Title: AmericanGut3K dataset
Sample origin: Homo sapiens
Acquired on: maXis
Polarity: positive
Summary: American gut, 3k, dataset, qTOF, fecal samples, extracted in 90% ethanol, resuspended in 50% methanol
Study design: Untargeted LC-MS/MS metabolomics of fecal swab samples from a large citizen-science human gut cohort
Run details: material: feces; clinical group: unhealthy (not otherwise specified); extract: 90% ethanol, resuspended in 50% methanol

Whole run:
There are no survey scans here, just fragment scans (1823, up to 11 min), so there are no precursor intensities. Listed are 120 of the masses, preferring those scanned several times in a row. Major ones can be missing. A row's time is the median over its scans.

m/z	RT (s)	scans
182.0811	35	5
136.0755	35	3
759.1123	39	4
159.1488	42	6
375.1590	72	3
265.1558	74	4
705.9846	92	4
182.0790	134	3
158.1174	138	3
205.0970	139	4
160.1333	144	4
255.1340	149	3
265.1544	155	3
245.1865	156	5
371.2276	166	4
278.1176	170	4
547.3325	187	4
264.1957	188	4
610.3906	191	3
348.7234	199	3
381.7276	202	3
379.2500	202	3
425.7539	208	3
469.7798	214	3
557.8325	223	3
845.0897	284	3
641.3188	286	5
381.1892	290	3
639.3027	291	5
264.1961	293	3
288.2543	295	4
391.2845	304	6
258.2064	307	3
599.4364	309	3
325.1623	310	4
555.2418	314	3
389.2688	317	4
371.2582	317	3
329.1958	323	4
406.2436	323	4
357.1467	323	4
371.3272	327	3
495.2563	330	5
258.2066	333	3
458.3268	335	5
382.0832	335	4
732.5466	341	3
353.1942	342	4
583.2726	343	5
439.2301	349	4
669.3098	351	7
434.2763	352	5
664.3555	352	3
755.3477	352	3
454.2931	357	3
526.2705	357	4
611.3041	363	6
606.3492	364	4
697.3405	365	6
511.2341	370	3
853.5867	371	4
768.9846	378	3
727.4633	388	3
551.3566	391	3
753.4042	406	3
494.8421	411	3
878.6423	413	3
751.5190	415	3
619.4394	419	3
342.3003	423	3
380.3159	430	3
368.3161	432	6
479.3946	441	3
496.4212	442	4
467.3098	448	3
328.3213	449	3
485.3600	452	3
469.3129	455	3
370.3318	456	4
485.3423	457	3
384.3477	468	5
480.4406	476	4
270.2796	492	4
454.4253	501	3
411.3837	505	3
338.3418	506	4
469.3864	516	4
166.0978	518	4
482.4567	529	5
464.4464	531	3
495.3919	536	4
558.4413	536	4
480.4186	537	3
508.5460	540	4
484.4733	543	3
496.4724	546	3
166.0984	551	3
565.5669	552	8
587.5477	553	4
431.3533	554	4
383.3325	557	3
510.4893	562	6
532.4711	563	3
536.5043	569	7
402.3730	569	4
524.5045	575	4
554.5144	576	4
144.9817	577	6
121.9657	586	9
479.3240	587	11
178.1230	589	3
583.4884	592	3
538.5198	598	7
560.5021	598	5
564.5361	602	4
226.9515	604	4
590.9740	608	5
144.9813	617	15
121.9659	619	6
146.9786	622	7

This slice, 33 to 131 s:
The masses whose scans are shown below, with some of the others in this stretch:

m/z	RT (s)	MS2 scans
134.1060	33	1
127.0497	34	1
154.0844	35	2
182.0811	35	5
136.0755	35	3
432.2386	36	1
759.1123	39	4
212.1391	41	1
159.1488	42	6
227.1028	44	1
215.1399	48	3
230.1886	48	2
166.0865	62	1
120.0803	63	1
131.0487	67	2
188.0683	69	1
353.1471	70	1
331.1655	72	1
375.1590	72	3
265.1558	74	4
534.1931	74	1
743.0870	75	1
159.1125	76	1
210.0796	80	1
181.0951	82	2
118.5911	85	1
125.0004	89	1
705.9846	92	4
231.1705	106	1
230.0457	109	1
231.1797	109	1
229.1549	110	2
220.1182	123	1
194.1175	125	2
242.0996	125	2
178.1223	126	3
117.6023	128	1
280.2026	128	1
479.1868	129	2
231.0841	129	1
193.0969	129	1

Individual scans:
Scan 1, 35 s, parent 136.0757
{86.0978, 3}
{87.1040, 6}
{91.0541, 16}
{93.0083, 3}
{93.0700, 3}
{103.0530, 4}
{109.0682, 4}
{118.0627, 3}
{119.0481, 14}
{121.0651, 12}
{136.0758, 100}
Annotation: Composition C8H10NO+; not identified further. May be an in-source fragment.

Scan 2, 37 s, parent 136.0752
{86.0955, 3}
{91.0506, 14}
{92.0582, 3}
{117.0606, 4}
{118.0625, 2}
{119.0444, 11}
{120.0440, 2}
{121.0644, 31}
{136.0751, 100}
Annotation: Composition C8H10NO+; not identified further. A better scan would help confirm this.

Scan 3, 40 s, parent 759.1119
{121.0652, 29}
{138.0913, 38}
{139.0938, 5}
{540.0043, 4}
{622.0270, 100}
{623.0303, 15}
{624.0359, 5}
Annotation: Fragments with one fitting formula: 138.0913 C8H12NO+, 121.0652 C8H9O+.

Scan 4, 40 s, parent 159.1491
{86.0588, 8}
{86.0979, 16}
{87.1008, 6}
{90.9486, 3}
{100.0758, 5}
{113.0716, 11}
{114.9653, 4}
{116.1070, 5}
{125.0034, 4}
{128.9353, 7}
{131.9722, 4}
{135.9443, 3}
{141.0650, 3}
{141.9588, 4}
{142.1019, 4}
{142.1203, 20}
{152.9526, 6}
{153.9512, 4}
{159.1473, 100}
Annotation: Precursor loses C3H9N to 100.0758. Fragments with one fitting formula: 116.1070 C6H14NO+, 100.0758 C5H10NO+.

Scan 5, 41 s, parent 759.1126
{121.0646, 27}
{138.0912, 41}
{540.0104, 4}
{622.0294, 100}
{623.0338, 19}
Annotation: Fragments with one fitting formula: 138.0912 C8H12NO+, 121.0646 C8H9O+.

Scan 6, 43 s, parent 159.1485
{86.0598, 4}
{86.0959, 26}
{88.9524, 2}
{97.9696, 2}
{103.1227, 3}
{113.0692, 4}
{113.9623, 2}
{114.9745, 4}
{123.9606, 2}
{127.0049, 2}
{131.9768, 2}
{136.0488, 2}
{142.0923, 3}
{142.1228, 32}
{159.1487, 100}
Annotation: Likely formula C8H18N2O ([M+H]+, ion C8H19N2O+). A better scan would help confirm this. Confidence 0.89.
Fragment ions: 86.0598 C4H8NO+ (C4H11N lost) | 86.0959 C5H12N+ (C3H7NO lost) | 103.1227 C5H15N2+ (C3H4O lost) | 142.1228 C8H16NO+ (NH3 lost) | 159.1487 C8H19N2O+ (precursor)
Possible structures for C8H18N2O [M+H]+ (probability): 0.16 C3:0 Cadaverine, CCC(=O)NCCCCCN | 0.84 something else

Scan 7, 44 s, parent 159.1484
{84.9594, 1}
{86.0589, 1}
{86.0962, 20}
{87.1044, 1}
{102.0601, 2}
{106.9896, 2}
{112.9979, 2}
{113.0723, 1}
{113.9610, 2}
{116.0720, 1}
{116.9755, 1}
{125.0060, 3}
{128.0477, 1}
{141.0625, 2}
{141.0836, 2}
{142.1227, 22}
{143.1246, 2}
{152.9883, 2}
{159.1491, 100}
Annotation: Likely formula C8H18N2O ([M+H]+, ion C8H19N2O+). A better scan would help confirm this. Confidence 0.84.
Fragment ions: 86.0962 C5H12N+ (C3H7NO lost) | 142.1227 C8H16NO+ (NH3 lost) | 159.1491 C8H19N2O+ (precursor)
Possible structures for C8H18N2O [M+H]+ (probability): 0.16 C3:0 Cadaverine, CCC(=O)NCCCCCN | 0.84 something else

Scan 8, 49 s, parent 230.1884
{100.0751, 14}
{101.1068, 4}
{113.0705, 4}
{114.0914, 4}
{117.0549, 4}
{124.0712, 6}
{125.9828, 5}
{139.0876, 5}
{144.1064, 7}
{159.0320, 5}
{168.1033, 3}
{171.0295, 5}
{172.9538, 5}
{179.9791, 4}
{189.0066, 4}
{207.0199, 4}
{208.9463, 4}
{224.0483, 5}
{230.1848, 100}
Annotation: Not annotated.

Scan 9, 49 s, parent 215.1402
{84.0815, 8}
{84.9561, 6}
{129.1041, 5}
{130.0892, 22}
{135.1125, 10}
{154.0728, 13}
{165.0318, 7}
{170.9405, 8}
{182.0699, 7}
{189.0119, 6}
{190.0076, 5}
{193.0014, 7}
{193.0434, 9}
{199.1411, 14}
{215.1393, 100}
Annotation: Tentative composition C10H19N2O3+. A better scan would help confirm this.

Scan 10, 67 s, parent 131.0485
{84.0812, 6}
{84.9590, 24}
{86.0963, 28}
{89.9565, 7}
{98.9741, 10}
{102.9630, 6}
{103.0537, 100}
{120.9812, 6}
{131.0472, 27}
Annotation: Precursor loses CO to 103.0537. Fragments with one fitting formula: 103.0537 C8H7+, 84.0812 C5H10N+.

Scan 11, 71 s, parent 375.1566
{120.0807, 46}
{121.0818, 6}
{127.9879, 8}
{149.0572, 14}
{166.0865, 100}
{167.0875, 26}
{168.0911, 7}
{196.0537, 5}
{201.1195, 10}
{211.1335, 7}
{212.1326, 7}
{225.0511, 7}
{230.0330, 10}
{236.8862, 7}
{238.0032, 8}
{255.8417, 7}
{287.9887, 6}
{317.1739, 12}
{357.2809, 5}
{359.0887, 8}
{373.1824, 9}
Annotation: Fragments with one fitting formula: 166.0865 C9H12NO2+, 120.0807 C8H10N+.

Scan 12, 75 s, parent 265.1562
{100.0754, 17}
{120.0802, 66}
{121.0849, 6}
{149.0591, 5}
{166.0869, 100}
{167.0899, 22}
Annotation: Tentative composition C14H21N2O3+. A better scan would help confirm this. Confidence 0.58.
Fragment ions: 100.0754 C5H10NO+ | 120.0802 C8H10N+ | 149.0591 C9H9O2+ | 166.0869 C9H12NO2+ (C5H9NO lost)

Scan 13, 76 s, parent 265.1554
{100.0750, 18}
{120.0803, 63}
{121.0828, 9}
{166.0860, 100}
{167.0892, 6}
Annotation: [M+H]+ of C14H20N2O3; a weak lead is 2-(5-aminopentanoylamino)-3-phenylpropanoic acid, NCCCCC(=O)NC(Cc1ccccc1)C(=O)O or something close to it. Confidence 0.52. Likely class: Carboxylic acids and derivatives.
Fragment ions: 100.0750 C5H10NO+ | 120.0803 C8H10N+ | 166.0860 C9H12NO2+ (C5H9NO lost)
Possible structures for C14H20N2O3 [M+H]+ (probability): 0.24 2-(5-aminopentanoylamino)-3-phenylpropanoic acid, NCCCCC(=O)NC(Cc1ccccc1)C(=O)O | 0.11 2-(4-aminopentanoylamino)-3-phenylpropanoic acid, CC(N)CCC(=O)NC(Cc1ccccc1)C(=O)O | 0.04 2-[(4-amino-2-methylbutanoyl)amino]-3-phenylpropanoic acid, CC(CCN)C(=O)NC(Cc1ccccc1)C(=O)O | 0.61 something else

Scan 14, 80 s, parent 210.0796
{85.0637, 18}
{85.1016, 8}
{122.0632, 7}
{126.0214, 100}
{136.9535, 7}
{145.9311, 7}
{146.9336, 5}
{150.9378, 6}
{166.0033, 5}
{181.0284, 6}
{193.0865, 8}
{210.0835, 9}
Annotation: [M+H]+ of C7H15NO4S; a weak lead is Tau-C5:0, CCCCC(=O)NCCS(=O)(=O)O or something close to it. The candidate was generated in silico. Confidence 0.51.
Fragment ions: 85.0637 C5H9O+ | 85.1016 C6H13+ | 122.0632 C4H12NOS+ (C3H4O3 lost) | 126.0214 C2H8NO3S+ (C5H8O lost)

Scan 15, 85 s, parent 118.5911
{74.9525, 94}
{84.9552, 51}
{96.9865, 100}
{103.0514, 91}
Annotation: Likely inorganic or metal-containing ion. Confidence 0.65.

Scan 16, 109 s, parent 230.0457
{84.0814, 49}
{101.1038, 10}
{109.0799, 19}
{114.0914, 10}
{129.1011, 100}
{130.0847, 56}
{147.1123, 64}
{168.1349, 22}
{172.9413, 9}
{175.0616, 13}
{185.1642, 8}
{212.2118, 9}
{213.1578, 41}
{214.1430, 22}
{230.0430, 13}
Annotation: Not annotated.

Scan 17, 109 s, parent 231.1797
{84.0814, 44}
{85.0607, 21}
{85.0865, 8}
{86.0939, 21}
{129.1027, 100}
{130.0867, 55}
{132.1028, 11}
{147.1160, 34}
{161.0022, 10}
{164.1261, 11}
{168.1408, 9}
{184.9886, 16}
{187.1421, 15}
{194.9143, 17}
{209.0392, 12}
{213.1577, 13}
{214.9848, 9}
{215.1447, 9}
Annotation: Not annotated.

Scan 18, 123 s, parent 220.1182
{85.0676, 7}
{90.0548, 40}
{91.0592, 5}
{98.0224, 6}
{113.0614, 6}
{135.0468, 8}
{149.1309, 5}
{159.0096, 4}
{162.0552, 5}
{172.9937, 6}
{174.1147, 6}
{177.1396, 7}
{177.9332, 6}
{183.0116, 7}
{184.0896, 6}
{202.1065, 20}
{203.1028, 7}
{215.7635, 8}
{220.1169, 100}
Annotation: [M+H]+ of C9H17NO5; a weak lead is pantothenic acid, CC(C)(CO)C(O)C(=O)NCCC(=O)O or something close to it.

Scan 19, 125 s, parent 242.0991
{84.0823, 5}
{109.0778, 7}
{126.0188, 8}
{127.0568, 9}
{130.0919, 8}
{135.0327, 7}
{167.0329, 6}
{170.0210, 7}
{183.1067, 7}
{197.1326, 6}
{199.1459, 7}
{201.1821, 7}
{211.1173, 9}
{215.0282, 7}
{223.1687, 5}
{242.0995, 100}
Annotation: Appears at about the same time as scan 18, and together they fit one molecule, C9H17NO5, as [M+H]+ there and [M+Na]+ here. So this ion is probably C9H17NNaO5+.

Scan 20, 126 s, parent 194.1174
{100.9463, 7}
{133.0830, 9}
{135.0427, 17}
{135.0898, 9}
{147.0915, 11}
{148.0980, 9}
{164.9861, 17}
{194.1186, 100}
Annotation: Composition C11H16NO2+; not identified further. A better scan would help confirm this.

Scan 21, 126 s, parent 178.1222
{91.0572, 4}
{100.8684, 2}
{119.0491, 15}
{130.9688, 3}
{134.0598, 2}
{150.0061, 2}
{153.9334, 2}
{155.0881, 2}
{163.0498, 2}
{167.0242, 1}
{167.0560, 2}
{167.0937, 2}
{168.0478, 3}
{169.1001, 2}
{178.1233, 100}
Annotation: Composition C11H16NO+; not identified further.

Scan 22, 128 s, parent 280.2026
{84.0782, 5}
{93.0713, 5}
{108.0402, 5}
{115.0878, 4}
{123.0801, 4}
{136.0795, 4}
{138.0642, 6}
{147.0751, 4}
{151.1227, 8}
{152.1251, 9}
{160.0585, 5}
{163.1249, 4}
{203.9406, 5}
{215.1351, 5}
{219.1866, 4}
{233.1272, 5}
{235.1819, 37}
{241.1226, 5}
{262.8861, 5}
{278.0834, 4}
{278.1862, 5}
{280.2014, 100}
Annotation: Precursor loses CH3NO to 235.1819. Fragments with one fitting formula: 151.1227 C9H15N2+.

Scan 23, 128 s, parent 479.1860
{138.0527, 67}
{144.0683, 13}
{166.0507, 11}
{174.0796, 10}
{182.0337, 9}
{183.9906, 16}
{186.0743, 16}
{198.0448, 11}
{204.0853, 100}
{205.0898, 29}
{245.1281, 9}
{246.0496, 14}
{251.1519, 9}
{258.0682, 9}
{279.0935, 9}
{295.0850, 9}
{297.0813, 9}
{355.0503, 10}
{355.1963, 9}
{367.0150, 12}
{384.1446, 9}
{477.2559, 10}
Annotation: Likely formula C19H30N2O12 ([M+H]+, ion C19H31N2O12+). Confidence 0.76.
Fragment ions: 144.0683 C9H8N2+• | 204.0853 C8H14NO5+ | 245.1281 C14H17N2O2+ | 297.0813 C10H17O10+
Possible structures (probability): 0.15 (NAG)(NAM)-None, CC(=O)NC1C(OC2C(CO)OC(O)C(NC(C)=O)C2OC(C)C(=O)O)OC(CO)C(O)C1O as [M+H-H2O]+ | 0.06 (NAG)(anNAM)-None, CC(=O)NC1C(OC2C3COC(O3)C(NC(C)=O)C2OC(C)C(=O)O)OC(CO)C(O)C1O as [M+H]+ | 0.79 something else

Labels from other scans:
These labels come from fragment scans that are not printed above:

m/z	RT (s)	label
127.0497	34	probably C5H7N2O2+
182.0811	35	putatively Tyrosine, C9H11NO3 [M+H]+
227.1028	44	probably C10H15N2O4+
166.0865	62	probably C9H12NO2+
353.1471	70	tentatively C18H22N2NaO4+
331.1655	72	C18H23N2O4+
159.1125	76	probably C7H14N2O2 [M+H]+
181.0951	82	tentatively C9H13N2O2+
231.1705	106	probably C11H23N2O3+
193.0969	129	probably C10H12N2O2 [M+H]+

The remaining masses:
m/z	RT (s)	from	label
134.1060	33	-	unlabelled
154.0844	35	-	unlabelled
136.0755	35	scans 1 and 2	probably C8H10NO+
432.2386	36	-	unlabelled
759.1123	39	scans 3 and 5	unlabelled
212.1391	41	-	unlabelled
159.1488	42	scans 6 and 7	probably C8H18N2O [M+H]+
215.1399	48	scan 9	tentatively C10H19N2O3+
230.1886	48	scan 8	unlabelled
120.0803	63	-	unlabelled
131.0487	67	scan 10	unlabelled
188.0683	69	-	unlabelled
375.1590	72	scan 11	unlabelled
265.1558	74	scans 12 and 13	tentatively 2-(5-aminopentanoylamino)-3-phenylpropanoic acid or an isomer, C14H20N2O3 [M+H]+
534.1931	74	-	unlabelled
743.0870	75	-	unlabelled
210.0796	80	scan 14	tentatively Tau-C5:0 or an isomer, C7H15NO4S [M+H]+
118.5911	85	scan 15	probably an inorganic or metal-containing ion
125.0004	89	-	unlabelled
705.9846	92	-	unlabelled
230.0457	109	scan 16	unlabelled
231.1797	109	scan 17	unlabelled
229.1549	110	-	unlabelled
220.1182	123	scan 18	tentatively pantothenic acid or an isomer, C9H17NO5 [M+H]+
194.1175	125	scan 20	probably C11H16NO2+
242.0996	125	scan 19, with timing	probably [M+Na]+ of the molecule that gives 220.1182 (tentatively pantothenic acid or an isomer)
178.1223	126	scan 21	probably C11H16NO+
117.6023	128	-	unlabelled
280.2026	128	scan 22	unlabelled
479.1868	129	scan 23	probably C19H30N2O12 [M+H]+
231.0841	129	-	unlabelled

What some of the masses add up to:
- At 123 s, 2 masses probably come from one molecule, tentatively pantothenic acid or an isomer (C9H17NO5): 220.1182 [M+H]+ and 242.0996 [M+Na]+.